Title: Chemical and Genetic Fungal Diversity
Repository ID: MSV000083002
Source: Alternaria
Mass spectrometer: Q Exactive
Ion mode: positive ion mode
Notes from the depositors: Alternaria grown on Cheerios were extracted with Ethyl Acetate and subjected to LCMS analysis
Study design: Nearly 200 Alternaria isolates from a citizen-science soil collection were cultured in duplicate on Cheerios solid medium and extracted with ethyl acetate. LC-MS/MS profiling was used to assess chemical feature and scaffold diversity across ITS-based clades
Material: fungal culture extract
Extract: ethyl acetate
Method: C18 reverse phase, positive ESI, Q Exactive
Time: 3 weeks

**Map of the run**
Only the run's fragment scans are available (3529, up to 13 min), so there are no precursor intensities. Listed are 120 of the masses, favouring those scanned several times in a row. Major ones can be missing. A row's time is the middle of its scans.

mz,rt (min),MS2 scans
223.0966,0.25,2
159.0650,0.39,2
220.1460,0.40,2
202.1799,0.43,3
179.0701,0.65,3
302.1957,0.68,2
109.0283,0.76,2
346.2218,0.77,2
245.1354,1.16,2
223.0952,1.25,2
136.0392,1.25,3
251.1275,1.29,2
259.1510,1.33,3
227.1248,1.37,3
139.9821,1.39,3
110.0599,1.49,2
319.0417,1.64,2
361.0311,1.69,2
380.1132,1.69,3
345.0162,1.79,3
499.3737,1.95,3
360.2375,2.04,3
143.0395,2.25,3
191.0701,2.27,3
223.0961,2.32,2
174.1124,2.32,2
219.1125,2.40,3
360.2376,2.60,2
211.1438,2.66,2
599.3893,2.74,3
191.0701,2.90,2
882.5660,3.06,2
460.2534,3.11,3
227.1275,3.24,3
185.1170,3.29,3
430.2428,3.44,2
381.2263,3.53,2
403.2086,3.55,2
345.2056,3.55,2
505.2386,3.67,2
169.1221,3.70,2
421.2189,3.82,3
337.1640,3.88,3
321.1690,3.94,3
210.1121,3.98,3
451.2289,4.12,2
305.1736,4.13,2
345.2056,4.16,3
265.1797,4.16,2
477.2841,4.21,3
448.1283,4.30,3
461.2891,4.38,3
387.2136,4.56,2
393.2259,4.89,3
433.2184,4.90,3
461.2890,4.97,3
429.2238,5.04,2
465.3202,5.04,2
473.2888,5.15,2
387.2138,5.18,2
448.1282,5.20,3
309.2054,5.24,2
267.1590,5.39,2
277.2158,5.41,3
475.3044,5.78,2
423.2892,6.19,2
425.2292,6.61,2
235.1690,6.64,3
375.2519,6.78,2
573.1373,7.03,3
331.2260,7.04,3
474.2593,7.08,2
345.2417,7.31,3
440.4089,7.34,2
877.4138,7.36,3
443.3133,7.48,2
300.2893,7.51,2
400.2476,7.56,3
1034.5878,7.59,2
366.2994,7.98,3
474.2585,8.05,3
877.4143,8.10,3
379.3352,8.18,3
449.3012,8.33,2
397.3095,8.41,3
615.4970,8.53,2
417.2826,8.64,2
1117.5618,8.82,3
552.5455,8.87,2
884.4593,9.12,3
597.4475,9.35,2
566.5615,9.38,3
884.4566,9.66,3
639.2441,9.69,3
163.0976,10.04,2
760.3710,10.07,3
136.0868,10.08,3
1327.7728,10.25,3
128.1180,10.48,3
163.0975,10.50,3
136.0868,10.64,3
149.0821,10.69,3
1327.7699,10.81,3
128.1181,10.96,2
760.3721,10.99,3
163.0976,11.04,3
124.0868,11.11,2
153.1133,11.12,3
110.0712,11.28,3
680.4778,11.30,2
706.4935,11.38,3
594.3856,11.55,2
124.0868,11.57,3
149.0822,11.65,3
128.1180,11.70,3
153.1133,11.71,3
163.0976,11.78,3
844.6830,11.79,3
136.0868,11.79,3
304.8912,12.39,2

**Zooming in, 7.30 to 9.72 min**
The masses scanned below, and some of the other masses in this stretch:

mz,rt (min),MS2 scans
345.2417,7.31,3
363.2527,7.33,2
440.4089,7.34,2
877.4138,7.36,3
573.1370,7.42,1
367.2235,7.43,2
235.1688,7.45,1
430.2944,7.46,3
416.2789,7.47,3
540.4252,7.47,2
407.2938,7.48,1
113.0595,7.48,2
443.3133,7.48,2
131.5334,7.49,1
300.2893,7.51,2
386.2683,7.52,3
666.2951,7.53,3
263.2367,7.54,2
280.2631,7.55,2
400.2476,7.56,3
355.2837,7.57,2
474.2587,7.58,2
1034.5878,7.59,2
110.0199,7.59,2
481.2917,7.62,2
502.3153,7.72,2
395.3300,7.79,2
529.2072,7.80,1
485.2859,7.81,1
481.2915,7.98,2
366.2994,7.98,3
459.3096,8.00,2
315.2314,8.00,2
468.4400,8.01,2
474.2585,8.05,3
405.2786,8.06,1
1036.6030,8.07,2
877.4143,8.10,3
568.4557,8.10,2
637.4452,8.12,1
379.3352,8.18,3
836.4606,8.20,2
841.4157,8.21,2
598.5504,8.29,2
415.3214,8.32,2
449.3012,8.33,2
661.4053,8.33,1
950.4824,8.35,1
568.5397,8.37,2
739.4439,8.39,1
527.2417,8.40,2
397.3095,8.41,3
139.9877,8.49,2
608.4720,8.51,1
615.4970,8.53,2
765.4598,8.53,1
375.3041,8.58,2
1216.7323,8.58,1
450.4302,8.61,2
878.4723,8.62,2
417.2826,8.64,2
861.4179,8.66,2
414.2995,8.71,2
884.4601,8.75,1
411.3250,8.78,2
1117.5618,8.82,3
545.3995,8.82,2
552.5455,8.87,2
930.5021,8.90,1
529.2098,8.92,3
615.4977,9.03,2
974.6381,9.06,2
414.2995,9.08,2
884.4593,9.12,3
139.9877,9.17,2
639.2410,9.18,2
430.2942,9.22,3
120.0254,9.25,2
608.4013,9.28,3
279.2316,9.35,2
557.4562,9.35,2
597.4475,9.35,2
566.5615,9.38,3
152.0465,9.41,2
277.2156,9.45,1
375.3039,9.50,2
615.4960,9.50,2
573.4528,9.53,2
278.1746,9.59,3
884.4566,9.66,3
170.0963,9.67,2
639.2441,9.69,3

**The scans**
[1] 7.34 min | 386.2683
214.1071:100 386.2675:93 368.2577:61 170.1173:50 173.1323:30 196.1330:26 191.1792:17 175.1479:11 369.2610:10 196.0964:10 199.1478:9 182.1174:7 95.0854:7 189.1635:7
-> Ion C24H36NO3+, likely [M+H]+ of C24H35NO3; structure open. Confidence 0.92.
Annotated peaks:
- 95.0854 C7H11+
- 170.1173 C9H16NO2+
- 173.1323 C13H17+
- 175.1479 C13H19+
- 182.1174 C10H16NO2+
- 189.1635 C14H21+
- 191.1792 C14H23+
- 196.0964 C10H14NO3+
- 196.1330 C11H18NO2+
- 199.1478 C15H19+
- 368.2577 C24H34NO2+
- 386.2675 C24H36NO3+ precursor

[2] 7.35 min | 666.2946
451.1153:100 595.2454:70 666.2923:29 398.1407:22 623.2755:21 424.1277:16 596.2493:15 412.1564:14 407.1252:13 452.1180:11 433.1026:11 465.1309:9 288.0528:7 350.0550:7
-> Unknown.

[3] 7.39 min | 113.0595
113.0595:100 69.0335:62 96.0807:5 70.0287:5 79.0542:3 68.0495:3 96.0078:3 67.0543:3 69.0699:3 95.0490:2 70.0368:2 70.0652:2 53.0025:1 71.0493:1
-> [M+H-H2O]+ of C6H10O3; best candidate, uncertain: (Hydroxyethyl)methacrylate, C=C(C)C(=O)OCCO. Confidence 0.67.
Possible structures for C6H10O3 [M+H-H2O]+ (probability):
- (Hydroxyethyl)methacrylate, C=C(C)C(=O)OCCO 0.67
- not listed 0.33
Annotated peaks:
- 67.0543 C5H7+
- 69.0335 C4H5O+
- 69.0699 C5H9+
- 113.0595 C6H9O2+ precursor

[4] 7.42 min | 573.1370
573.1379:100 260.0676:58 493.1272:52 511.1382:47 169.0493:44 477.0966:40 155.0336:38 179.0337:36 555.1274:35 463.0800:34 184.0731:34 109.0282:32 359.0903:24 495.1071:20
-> Losses from the precursor: H2O to 555.1274. Fragments with one fitting formula: 169.0493 C8H9O4+, 155.0336 C7H7O4+, 109.0282 C6H5O2+.

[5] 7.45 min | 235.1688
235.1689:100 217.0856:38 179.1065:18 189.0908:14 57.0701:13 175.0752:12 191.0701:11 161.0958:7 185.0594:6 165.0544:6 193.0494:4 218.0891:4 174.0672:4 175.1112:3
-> Ion C15H23O2+, likely [M+H]+ of C15H22O2; structure open.

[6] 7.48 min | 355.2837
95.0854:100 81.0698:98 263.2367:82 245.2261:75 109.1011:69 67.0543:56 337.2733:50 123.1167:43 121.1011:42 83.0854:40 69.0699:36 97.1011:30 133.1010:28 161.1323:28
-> Ion C21H39O4+, likely [M+H]+ of C21H38O4; structure open. Confidence 0.97.
Annotated peaks:
- 67.0543 C5H7+
- 69.0699 C5H9+
- 81.0698 C6H9+
- 83.0854 C6H11+
- 95.0854 C7H11+
- 97.1011 C7H13+
- 109.1011 C8H13+
- 123.1167 C9H15+
- 133.1010 C10H13+
- 161.1323 C12H17+
- 245.2261 C18H29+
- 263.2367 C18H31O+
- 337.2733 C21H37O3+

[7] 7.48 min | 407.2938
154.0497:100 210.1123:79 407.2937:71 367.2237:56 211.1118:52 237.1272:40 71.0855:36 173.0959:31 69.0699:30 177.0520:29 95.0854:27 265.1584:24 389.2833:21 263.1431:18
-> Best ion formula, uncertain: C28H39O2+. This ion alone may not settle the call. Confidence 0.72.
Annotated peaks:
- 69.0699 C5H9+
- 71.0855 C5H11+
- 95.0854 C7H11+
- 173.0959 C12H13O+
- 211.1118 C15H15O+
- 237.1272 C17H17O+
- 263.1431 C19H19O+
- 265.1584 C19H21O+
- 389.2833 C28H37O+
- 407.2937 C28H39O2+ precursor

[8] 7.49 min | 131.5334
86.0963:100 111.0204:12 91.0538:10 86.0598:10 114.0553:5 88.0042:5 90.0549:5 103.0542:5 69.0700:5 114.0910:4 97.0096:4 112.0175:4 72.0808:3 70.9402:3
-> Not annotated.

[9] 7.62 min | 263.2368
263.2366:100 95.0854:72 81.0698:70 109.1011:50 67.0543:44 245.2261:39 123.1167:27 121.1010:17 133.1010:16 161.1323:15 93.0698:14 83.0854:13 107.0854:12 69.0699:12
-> Ion formula C18H31O+; adduct and structure open. Confidence 1.00. Class: Fatty Acyls.
Annotated peaks:
- 67.0543 C5H7+
- 69.0699 C5H9+
- 81.0698 C6H9+
- 83.0854 C6H11+
- 93.0698 C7H9+
- 95.0854 C7H11+
- 107.0854 C8H11+
- 109.1011 C8H13+
- 123.1167 C9H15+
- 133.1010 C10H13+
- 161.1323 C12H17+
- 245.2261 C18H29+
- 263.2366 C18H31O+ precursor

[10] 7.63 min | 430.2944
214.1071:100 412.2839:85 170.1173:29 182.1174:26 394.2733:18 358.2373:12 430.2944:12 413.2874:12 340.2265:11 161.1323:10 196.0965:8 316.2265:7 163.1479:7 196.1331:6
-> Level 2: C26H39NO4 | [M+H]+ | CCC(C)c1c(O)c(C(=O)C2C3C(C)CC(C)CC3C=CC2C2(C)OC2C)c(O)n1C.
Annotated peaks:
- 161.1323 C12H17+
- 163.1479 C12H19+
- 170.1173 C9H16NO2+ (*c1c(O)c(C(C)CC)n(C)c1O)
- 182.1174 C10H16NO2+
- 196.0965 C10H14NO3+ (*C(=O)c1c(O)c(C(C)CC)n(C)c1O)
- 196.1331 C11H18NO2+
- 214.1071 C10H16NO4+
- 316.2265 C20H30NO2+
- 340.2265 C22H30NO2+
- 358.2373 C22H32NO3+ (*C1C=CC2CC(C)CC(C)C2C1C(=O)c1c(O)c(C(C)CC)n(C)c1O)
- 394.2733 C26H36NO2+
- 412.2839 C26H38NO3+
- 430.2944 C26H40NO4+ precursor

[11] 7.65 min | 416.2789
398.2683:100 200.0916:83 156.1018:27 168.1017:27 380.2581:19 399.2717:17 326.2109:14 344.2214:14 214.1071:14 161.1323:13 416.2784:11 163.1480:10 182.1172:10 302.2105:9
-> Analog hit: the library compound | CCC(C)c1c(O)c(C(=O)C2C3C(C)CC(C)CC3C=CC2C2(C)OC2C)c(O)n1C | [M+H]+ | delta -14.0157 | -CH2. Formula C25H37NO4, [M+H]+. Reads as one CH2 fewer (demethylated form or lower homolog). The scaffold is a hypothesis.
Annotated peaks:
- 156.1018 C8H14NO2+
- 161.1323 C12H17+
- 163.1480 C12H19+
- 168.1017 C9H14NO2+
- 182.1172 C10H16NO2+
- 200.0916 C9H14NO4+
- 214.1071 C10H16NO4+
- 302.2105 C19H28NO2+
- 326.2109 C21H28NO2+
- 344.2214 C21H30NO3+
- 380.2581 C25H34NO2+
- 398.2683 C25H36NO3+
- 416.2784 C25H38NO4+ precursor

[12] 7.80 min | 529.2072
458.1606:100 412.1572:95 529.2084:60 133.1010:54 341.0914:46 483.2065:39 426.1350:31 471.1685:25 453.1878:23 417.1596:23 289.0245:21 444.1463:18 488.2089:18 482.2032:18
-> Fragments with one fitting formula: 133.1010 C10H13+.

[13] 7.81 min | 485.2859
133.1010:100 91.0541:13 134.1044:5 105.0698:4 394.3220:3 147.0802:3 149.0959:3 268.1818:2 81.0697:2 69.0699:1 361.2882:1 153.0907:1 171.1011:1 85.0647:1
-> Fragments with one fitting formula: 133.1010 C10H13+, 91.0541 C7H7+. Ranked ion formulas (unconfirmed): C25H45N2O3S2+, score 0.19; C24H41N2O8+, score 0.08.

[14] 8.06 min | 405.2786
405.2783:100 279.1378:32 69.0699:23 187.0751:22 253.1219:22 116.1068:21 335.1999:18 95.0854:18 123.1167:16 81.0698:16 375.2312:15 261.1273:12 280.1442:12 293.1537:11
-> Best ion formula, uncertain: C28H37O2+. Confidence 0.76.
Annotated peaks:
- 69.0699 C5H9+
- 81.0698 C6H9+
- 95.0854 C7H11+
- 123.1167 C9H15+
- 187.0751 C12H11O2+
- 253.1219 C17H17O2+
- 261.1273 C19H17O+
- 279.1378 C19H19O2+
- 293.1537 C20H21O2+
- 335.1999 C23H27O2+
- 375.2312 C26H31O2+
- 405.2783 C28H37O2+ precursor

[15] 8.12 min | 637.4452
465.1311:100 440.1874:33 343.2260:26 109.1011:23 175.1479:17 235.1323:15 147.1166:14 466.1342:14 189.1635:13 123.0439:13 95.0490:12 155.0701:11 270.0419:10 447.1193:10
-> Best ion formula, uncertain: C40H61O6+.

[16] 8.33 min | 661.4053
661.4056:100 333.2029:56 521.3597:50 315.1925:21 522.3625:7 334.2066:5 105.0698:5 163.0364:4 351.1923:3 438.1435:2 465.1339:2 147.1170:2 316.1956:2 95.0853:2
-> Ion C39H58NaO7+, likely [M+Na]+ of C39H58O7; structure open. Confidence 0.78.
Annotated peaks:
- 105.0698 C8H9+
- 163.0364 C7H8NaO3+
- 315.1925 C18H28NaO3+
- 333.2029 C18H30NaO4+
- 351.1923 C21H28NaO3+
- 521.3597 C32H50NaO4+
- 661.4056 C39H58NaO7+ precursor

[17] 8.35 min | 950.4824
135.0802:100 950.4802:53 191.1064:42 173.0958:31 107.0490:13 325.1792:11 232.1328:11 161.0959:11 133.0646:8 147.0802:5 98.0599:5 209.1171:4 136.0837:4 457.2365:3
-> Best ion formula, uncertain: C59H68NO10+. This ion alone may not settle the call. Confidence 0.62.
Annotated peaks:
- 98.0599 C5H8NO+
- 107.0490 C7H7O+
- 133.0646 C9H9O+
- 135.0802 C9H11O+
- 147.0802 C10H11O+
- 161.0959 C11H13O+
- 173.0958 C12H13O+
- 191.1064 C12H15O2+
- 232.1328 C14H18NO2+
- 325.1792 C21H25O3+
- 950.4802 C59H68NO10+ precursor

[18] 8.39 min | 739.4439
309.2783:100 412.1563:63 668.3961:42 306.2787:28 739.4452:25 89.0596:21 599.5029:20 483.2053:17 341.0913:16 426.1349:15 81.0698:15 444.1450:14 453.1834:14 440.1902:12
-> Fragments with one fitting formula: 89.0596 C4H9O2+, 81.0698 C6H9+. Commonly read as 89.0596 (polyethylene glycol unit), though other structures fit.

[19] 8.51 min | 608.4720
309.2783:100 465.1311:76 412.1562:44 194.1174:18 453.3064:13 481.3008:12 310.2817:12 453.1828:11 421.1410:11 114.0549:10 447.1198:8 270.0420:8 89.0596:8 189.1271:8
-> Ion C32H66NO9+, likely [M+NH4]+ of C32H62O9; structure open. Some main peaks are unassigned, so the spectrum may be mixed.

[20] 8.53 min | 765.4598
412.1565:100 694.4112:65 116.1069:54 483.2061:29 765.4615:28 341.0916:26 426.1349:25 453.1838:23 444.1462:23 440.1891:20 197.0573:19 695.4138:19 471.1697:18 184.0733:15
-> Fragments with one fitting formula: 116.1069 C6H14NO+.

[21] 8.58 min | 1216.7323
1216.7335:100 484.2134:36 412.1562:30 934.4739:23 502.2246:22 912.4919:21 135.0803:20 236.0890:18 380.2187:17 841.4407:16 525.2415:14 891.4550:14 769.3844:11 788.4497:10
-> Fragments with one fitting formula: 135.0803 C9H11O+.

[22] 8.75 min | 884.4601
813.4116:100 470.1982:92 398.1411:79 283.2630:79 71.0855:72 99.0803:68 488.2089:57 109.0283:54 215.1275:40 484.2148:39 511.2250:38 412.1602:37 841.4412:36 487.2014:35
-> Fragments with one fitting formula: 109.0283 C6H5O2+, 99.0803 C6H11O+, 71.0855 C5H11+.

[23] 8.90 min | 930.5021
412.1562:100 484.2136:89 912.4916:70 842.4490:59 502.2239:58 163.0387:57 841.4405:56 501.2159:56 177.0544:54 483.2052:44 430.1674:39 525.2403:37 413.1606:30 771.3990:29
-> Losses from the precursor: H2O to 912.4916.

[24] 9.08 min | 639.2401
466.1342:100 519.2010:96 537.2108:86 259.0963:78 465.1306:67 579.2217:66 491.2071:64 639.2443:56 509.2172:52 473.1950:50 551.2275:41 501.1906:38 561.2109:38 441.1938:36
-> [M+H]+ of C34H38O12; best candidate, uncertain: CC(=O)OC1(C)C(=O)C2=COC3(C=C2C(=C2C(=O)C(C)(OC(C)=O)C(=O)C4=COC5(CCCC(C)O5)CC42)C1=O)CCCC(C)O3. Confidence 0.57.
Possible structures for C34H38O12 [M+H]+ (probability):
- CC(=O)OC1(C)C(=O)C2=COC3(C=C2C(=C2C(=O)C(C)(OC(C)=O)C(=O)C4=COC5(CCCC(C)O5)CC42)C1=O)CCCC(C)O3 0.57
- Cochliodone H, CC(=O)OC1(C)C(=O)C2=COC(CCCC(C)O)=CC2=C(C2=C3CC4(CCCC(C)O4)OC=C3C(=O)C(C)(OC(C)=O)C2=O)C1=O 0.04
- not listed 0.39
Annotated peaks:
- 259.0963 C15H15O4+
- 473.1950 C29H29O6+
- 491.2071 C29H31O7+
- 501.1906 C30H29O7+
- 509.2172 C29H33O8+
- 519.2010 C30H31O8+
- 537.2108 C30H33O9+
- 551.2275 C31H35O9+
- 561.2109 C32H33O9+
- 579.2217 C32H35O10+
- 639.2443 C34H39O12+ precursor

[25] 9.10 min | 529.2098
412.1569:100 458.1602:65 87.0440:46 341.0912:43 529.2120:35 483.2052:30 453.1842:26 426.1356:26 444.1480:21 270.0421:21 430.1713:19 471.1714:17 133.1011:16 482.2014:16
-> Losses from the precursor: CH2O2 to 483.2052. Fragments with one fitting formula: 133.1011 C10H13+, 87.0440 C4H7O2+.

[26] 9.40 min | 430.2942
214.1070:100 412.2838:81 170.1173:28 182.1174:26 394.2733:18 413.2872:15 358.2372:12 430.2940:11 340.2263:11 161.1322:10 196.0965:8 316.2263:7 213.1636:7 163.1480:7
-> Level 2: C26H39NO4 | [M+H]+ | CCC(C)c1c(O)c(C(=O)C2C3C(C)CC(C)CC3C=CC2C2(C)OC2C)c(O)n1C.
Annotated peaks:
- 161.1322 C12H17+
- 163.1480 C12H19+
- 170.1173 C9H16NO2+ (*c1c(O)c(C(C)CC)n(C)c1O)
- 182.1174 C10H16NO2+
- 196.0965 C10H14NO3+ (*C(=O)c1c(O)c(C(C)CC)n(C)c1O)
- 213.1636 C16H21+
- 214.1070 C10H16NO4+
- 316.2263 C20H30NO2+
- 340.2263 C22H30NO2+
- 358.2372 C22H32NO3+ (*C1C=CC2CC(C)CC(C)C2C1C(=O)c1c(O)c(C(C)CC)n(C)c1O)
- 394.2733 C26H36NO2+
- 412.2838 C26H38NO3+
- 430.2940 C26H40NO4+ precursor

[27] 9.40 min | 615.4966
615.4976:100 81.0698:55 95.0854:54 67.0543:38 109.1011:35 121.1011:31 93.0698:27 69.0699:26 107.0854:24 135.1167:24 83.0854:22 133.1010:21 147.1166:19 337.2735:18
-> Ion formula C39H67O5+; adduct and structure open. Confidence 0.99. Class: Glycerolipids.
Annotated peaks:
- 67.0543 C5H7+
- 69.0699 C5H9+
- 81.0698 C6H9+
- 83.0854 C6H11+
- 93.0698 C7H9+
- 95.0854 C7H11+
- 107.0854 C8H11+
- 109.1011 C8H13+
- 133.1010 C10H13+
- 135.1167 C10H15+
- 147.1166 C11H15+
- 337.2735 C21H37O3+
- 615.4976 C39H67O5+ precursor

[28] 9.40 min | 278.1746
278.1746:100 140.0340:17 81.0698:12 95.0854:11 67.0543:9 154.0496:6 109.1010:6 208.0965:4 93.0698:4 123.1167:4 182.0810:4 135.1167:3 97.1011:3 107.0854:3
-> Ion C16H24NO3+, likely [M+H]+ of C16H23NO3; structure open. Confidence 0.98.
Possible structures for C16H23NO3 [M+H]+ (probability):
- Cordypyridone B, C=CC1(C)CC(C)CC(C)C1c1c(O)ccn(O)c1=O 0.18
- CC1CC(C)C2c3c(ccn(O)c3=O)OC(C)C2(C)C1 0.08
- Asperpyridone A, COn1ccc2c(c1=O)C1C(C)CC(C)CC1C(C)O2 0.04
- Hypocrellutin A, CC1CC(C)C2c3c(ccn(O)c3=O)OC(C)(C1)C2C 0.04
- Methyl pyridoxatin, C=CC1CC(C)CC(C)C1c1c(O)ccn(OC)c1=O 0.03
- not listed 0.63
Annotated peaks:
- 67.0543 C5H7+
- 81.0698 C6H9+
- 93.0698 C7H9+
- 95.0854 C7H11+
- 97.1011 C7H13+
- 107.0854 C8H11+
- 109.1010 C8H13+
- 123.1167 C9H15+
- 135.1167 C10H15+
- 140.0340 C6H6NO3+
- 154.0496 C7H8NO3+
- 182.0810 C9H12NO3+
- 208.0965 C11H14NO3+
- 278.1746 C16H24NO3+ precursor

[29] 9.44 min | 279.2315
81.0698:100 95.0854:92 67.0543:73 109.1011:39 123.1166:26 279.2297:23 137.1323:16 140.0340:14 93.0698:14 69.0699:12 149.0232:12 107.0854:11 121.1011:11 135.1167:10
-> Ion formula C18H31O2+; adduct and structure open. Confidence 1.00. Class: Fatty Acyls.
Annotated peaks:
- 67.0543 C5H7+
- 69.0699 C5H9+
- 81.0698 C6H9+
- 93.0698 C7H9+
- 95.0854 C7H11+
- 107.0854 C8H11+
- 109.1011 C8H13+
- 123.1166 C9H15+
- 135.1167 C10H15+
- 137.1323 C10H17+
- 279.2297 C18H31O2+ precursor

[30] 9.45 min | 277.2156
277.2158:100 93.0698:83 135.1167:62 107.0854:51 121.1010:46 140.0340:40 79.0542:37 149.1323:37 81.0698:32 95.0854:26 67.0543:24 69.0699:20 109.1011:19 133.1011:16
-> Ion formula C18H29O2+; adduct and structure open. May be an in-source fragment. Confidence 1.00.
Annotated peaks:
- 67.0543 C5H7+
- 69.0699 C5H9+
- 79.0542 C6H7+
- 81.0698 C6H9+
- 93.0698 C7H9+
- 95.0854 C7H11+
- 107.0854 C8H11+
- 109.1011 C8H13+
- 133.1011 C10H13+
- 135.1167 C10H15+
- 149.1323 C11H17+
- 277.2158 C18H29O2+ precursor

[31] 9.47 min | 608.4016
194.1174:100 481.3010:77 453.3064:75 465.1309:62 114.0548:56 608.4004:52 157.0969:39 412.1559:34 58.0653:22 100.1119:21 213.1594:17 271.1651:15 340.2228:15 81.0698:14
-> Ion C31H54N5O7+, likely [M+H]+ of C31H53N5O7; structure open. Confidence 1.00. Class: Peptidomimetics.
Possible structures for C31H53N5O7 [M+H]+ (probability):
- CCC(C)C1NC(=O)C2CCCN2C(=O)C(C(C)CC)OC(=O)CCNC(=O)C(C)N(C)C(=O)C(C(C)CC)N(C)C1=O 0.10
- CCC(C)C1N=C(O)C2CCCN2C(=O)C(CC(C)C)OC(=O)CCN=C(O)C(C)N(C)C(=O)C(C(C)CC)N(C)C1=O 0.05
- not listed 0.85
Annotated peaks:
- 58.0653 C3H8N+
- 81.0698 C6H9+
- 100.1119 C6H14N+
- 114.0548 C5H8NO2+
- 157.0969 C7H13N2O2+
- 194.1174 C11H16NO2+
- 213.1594 C11H21N2O2+
- 271.1651 C13H23N2O4+
- 340.2228 C17H30N3O4+
- 453.3064 C23H41N4O5+
- 481.3010 C24H41N4O6+
- 608.4004 C31H54N5O7+ precursor

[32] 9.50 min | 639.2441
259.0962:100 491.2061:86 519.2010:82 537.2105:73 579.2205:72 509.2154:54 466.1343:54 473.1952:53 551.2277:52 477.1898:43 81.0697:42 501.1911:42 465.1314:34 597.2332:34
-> Level 3: C34H38O12 | [M+H]+ | CC(=O)OC1(C)C(=O)C2=COC3(C=C2C(=C2C(=O)C(C)(OC(C)=O)C(=O)C4=COC5(CCCC(C)O5)CC42)C1=O)CCCC(C)O3 or isomer.
Annotated peaks:
- 81.0697 C6H9+
- 259.0962 C15H15O4+
- 473.1952 C29H29O6+
- 477.1898 C28H29O7+
- 491.2061 C29H31O7+
- 501.1911 C30H29O7+
- 509.2154 C29H33O8+
- 519.2010 C30H31O8+
- 537.2105 C30H33O9+
- 551.2277 C31H35O9+
- 579.2205 C32H35O10+
- 597.2332 C32H37O11+

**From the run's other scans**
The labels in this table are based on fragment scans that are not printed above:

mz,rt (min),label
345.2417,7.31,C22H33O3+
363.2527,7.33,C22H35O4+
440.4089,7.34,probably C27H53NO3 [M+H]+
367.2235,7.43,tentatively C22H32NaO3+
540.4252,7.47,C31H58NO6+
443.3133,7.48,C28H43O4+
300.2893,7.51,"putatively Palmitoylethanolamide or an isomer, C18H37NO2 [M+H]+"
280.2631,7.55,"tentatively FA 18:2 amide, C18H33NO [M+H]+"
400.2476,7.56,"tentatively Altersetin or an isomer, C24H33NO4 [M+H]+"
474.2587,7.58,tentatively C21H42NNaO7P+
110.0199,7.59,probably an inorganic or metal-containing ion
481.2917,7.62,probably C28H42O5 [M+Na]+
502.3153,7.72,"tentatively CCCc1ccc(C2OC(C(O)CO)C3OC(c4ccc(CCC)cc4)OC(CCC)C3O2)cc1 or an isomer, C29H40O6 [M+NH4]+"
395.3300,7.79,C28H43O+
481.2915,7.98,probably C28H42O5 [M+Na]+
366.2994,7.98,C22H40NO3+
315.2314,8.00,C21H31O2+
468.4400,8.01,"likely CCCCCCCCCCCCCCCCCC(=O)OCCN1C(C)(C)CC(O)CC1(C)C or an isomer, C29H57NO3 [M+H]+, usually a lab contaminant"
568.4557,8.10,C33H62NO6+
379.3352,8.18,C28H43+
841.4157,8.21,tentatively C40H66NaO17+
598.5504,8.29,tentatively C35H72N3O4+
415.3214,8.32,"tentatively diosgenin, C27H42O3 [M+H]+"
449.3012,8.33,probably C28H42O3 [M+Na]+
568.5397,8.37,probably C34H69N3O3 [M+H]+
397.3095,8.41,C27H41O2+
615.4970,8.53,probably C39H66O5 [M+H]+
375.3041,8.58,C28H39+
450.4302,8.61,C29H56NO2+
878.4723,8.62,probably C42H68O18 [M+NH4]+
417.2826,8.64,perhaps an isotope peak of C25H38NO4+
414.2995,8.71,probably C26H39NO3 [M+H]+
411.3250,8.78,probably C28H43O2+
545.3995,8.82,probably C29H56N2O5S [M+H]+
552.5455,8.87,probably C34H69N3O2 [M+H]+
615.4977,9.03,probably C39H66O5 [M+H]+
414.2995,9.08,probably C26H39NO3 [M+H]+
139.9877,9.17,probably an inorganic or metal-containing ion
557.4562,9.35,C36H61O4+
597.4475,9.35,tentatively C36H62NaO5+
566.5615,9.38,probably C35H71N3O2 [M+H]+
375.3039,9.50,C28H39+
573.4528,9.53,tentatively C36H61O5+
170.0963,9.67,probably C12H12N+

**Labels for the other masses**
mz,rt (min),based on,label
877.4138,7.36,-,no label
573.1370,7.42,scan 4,no label
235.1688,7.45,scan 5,probably C15H22O2 [M+H]+
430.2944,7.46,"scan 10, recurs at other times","putatively CCC(C)c1c(O)c(C(=O)C2C3C(C)CC(C)CC3C=CC2C2(C)OC2C)c(O)n1C, C26H39NO4 [M+H]+ (perhaps background, or a peak's tail)"
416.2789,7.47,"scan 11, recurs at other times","probably C25H37NO4 [M+H]+ (perhaps background, or a peak's tail)"
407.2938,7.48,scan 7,tentatively C28H39O2+
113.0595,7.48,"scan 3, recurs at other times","tentatively (Hydroxyethyl)methacrylate, C6H10O3 [M+H-H2O]+, usually a lab contaminant (perhaps background, or a peak's tail)"
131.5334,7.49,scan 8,no label
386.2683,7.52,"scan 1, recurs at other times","probably C24H35NO3 [M+H]+ (perhaps background, or a peak's tail)"
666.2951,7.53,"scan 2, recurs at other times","no label (perhaps background, or a peak's tail)"
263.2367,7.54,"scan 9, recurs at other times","C18H31O+ (perhaps background, or a peak's tail)"
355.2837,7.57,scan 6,probably C21H38O4 [M+H]+
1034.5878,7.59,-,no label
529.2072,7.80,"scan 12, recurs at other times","no label (perhaps background, or a peak's tail)"
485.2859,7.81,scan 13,no label
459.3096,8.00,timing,probably [M+H]+ of the molecule that gives 481.2915 (C28H42O5)
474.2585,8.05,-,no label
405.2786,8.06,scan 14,tentatively C28H37O2+
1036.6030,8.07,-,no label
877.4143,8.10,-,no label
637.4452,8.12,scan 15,tentatively C40H61O6+
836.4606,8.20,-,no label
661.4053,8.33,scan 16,probably C39H58O7 [M+Na]+
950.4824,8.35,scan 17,tentatively C59H68NO10+
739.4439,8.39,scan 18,no label
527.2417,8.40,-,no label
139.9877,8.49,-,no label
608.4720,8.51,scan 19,probably C32H62O9 [M+NH4]+ (the spectrum may be mixed)
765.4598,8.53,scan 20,no label
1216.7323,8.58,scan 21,no label
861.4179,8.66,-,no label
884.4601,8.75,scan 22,no label
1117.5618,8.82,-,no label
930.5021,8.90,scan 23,no label
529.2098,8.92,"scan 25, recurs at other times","no label (perhaps background, or a peak's tail)"
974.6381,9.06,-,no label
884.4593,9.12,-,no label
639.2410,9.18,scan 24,"tentatively CC(=O)OC1(C)C(=O)C2=COC3(C=C2C(=C2C(=O)C(C)(OC(C)=O)C(=O)C4=COC5(CCCC(C)O5)CC42)C1=O)CCCC(C)O3, C34H38O12 [M+H]+"
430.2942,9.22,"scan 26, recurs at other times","putatively CCC(C)c1c(O)c(C(=O)C2C3C(C)CC(C)CC3C=CC2C2(C)OC2C)c(O)n1C, C26H39NO4 [M+H]+ (perhaps background, or a peak's tail)"
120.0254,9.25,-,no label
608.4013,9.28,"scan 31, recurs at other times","probably C31H53N5O7 [M+H]+ (perhaps background, or a peak's tail)"
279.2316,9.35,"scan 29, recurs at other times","C18H31O2+ (perhaps background, or a peak's tail)"
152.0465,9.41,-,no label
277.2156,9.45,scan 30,C18H29O2+
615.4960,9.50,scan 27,C39H67O5+
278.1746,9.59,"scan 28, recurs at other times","probably C16H23NO3 [M+H]+ (perhaps background, or a peak's tail)"
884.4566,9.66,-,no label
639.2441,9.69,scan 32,"tentatively CC(=O)OC1(C)C(=O)C2=COC3(C=C2C(=C2C(=O)C(C)(OC(C)=O)C(=O)C4=COC5(CCCC(C)O5)CC42)C1=O)CCCC(C)O3 or an isomer, C34H38O12 [M+H]+"

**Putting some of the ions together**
- At 7.98 min, 2 masses probably come from one molecule, C28H42O5: 481.2915 [M+Na]+ and 459.3096 [M+H]+.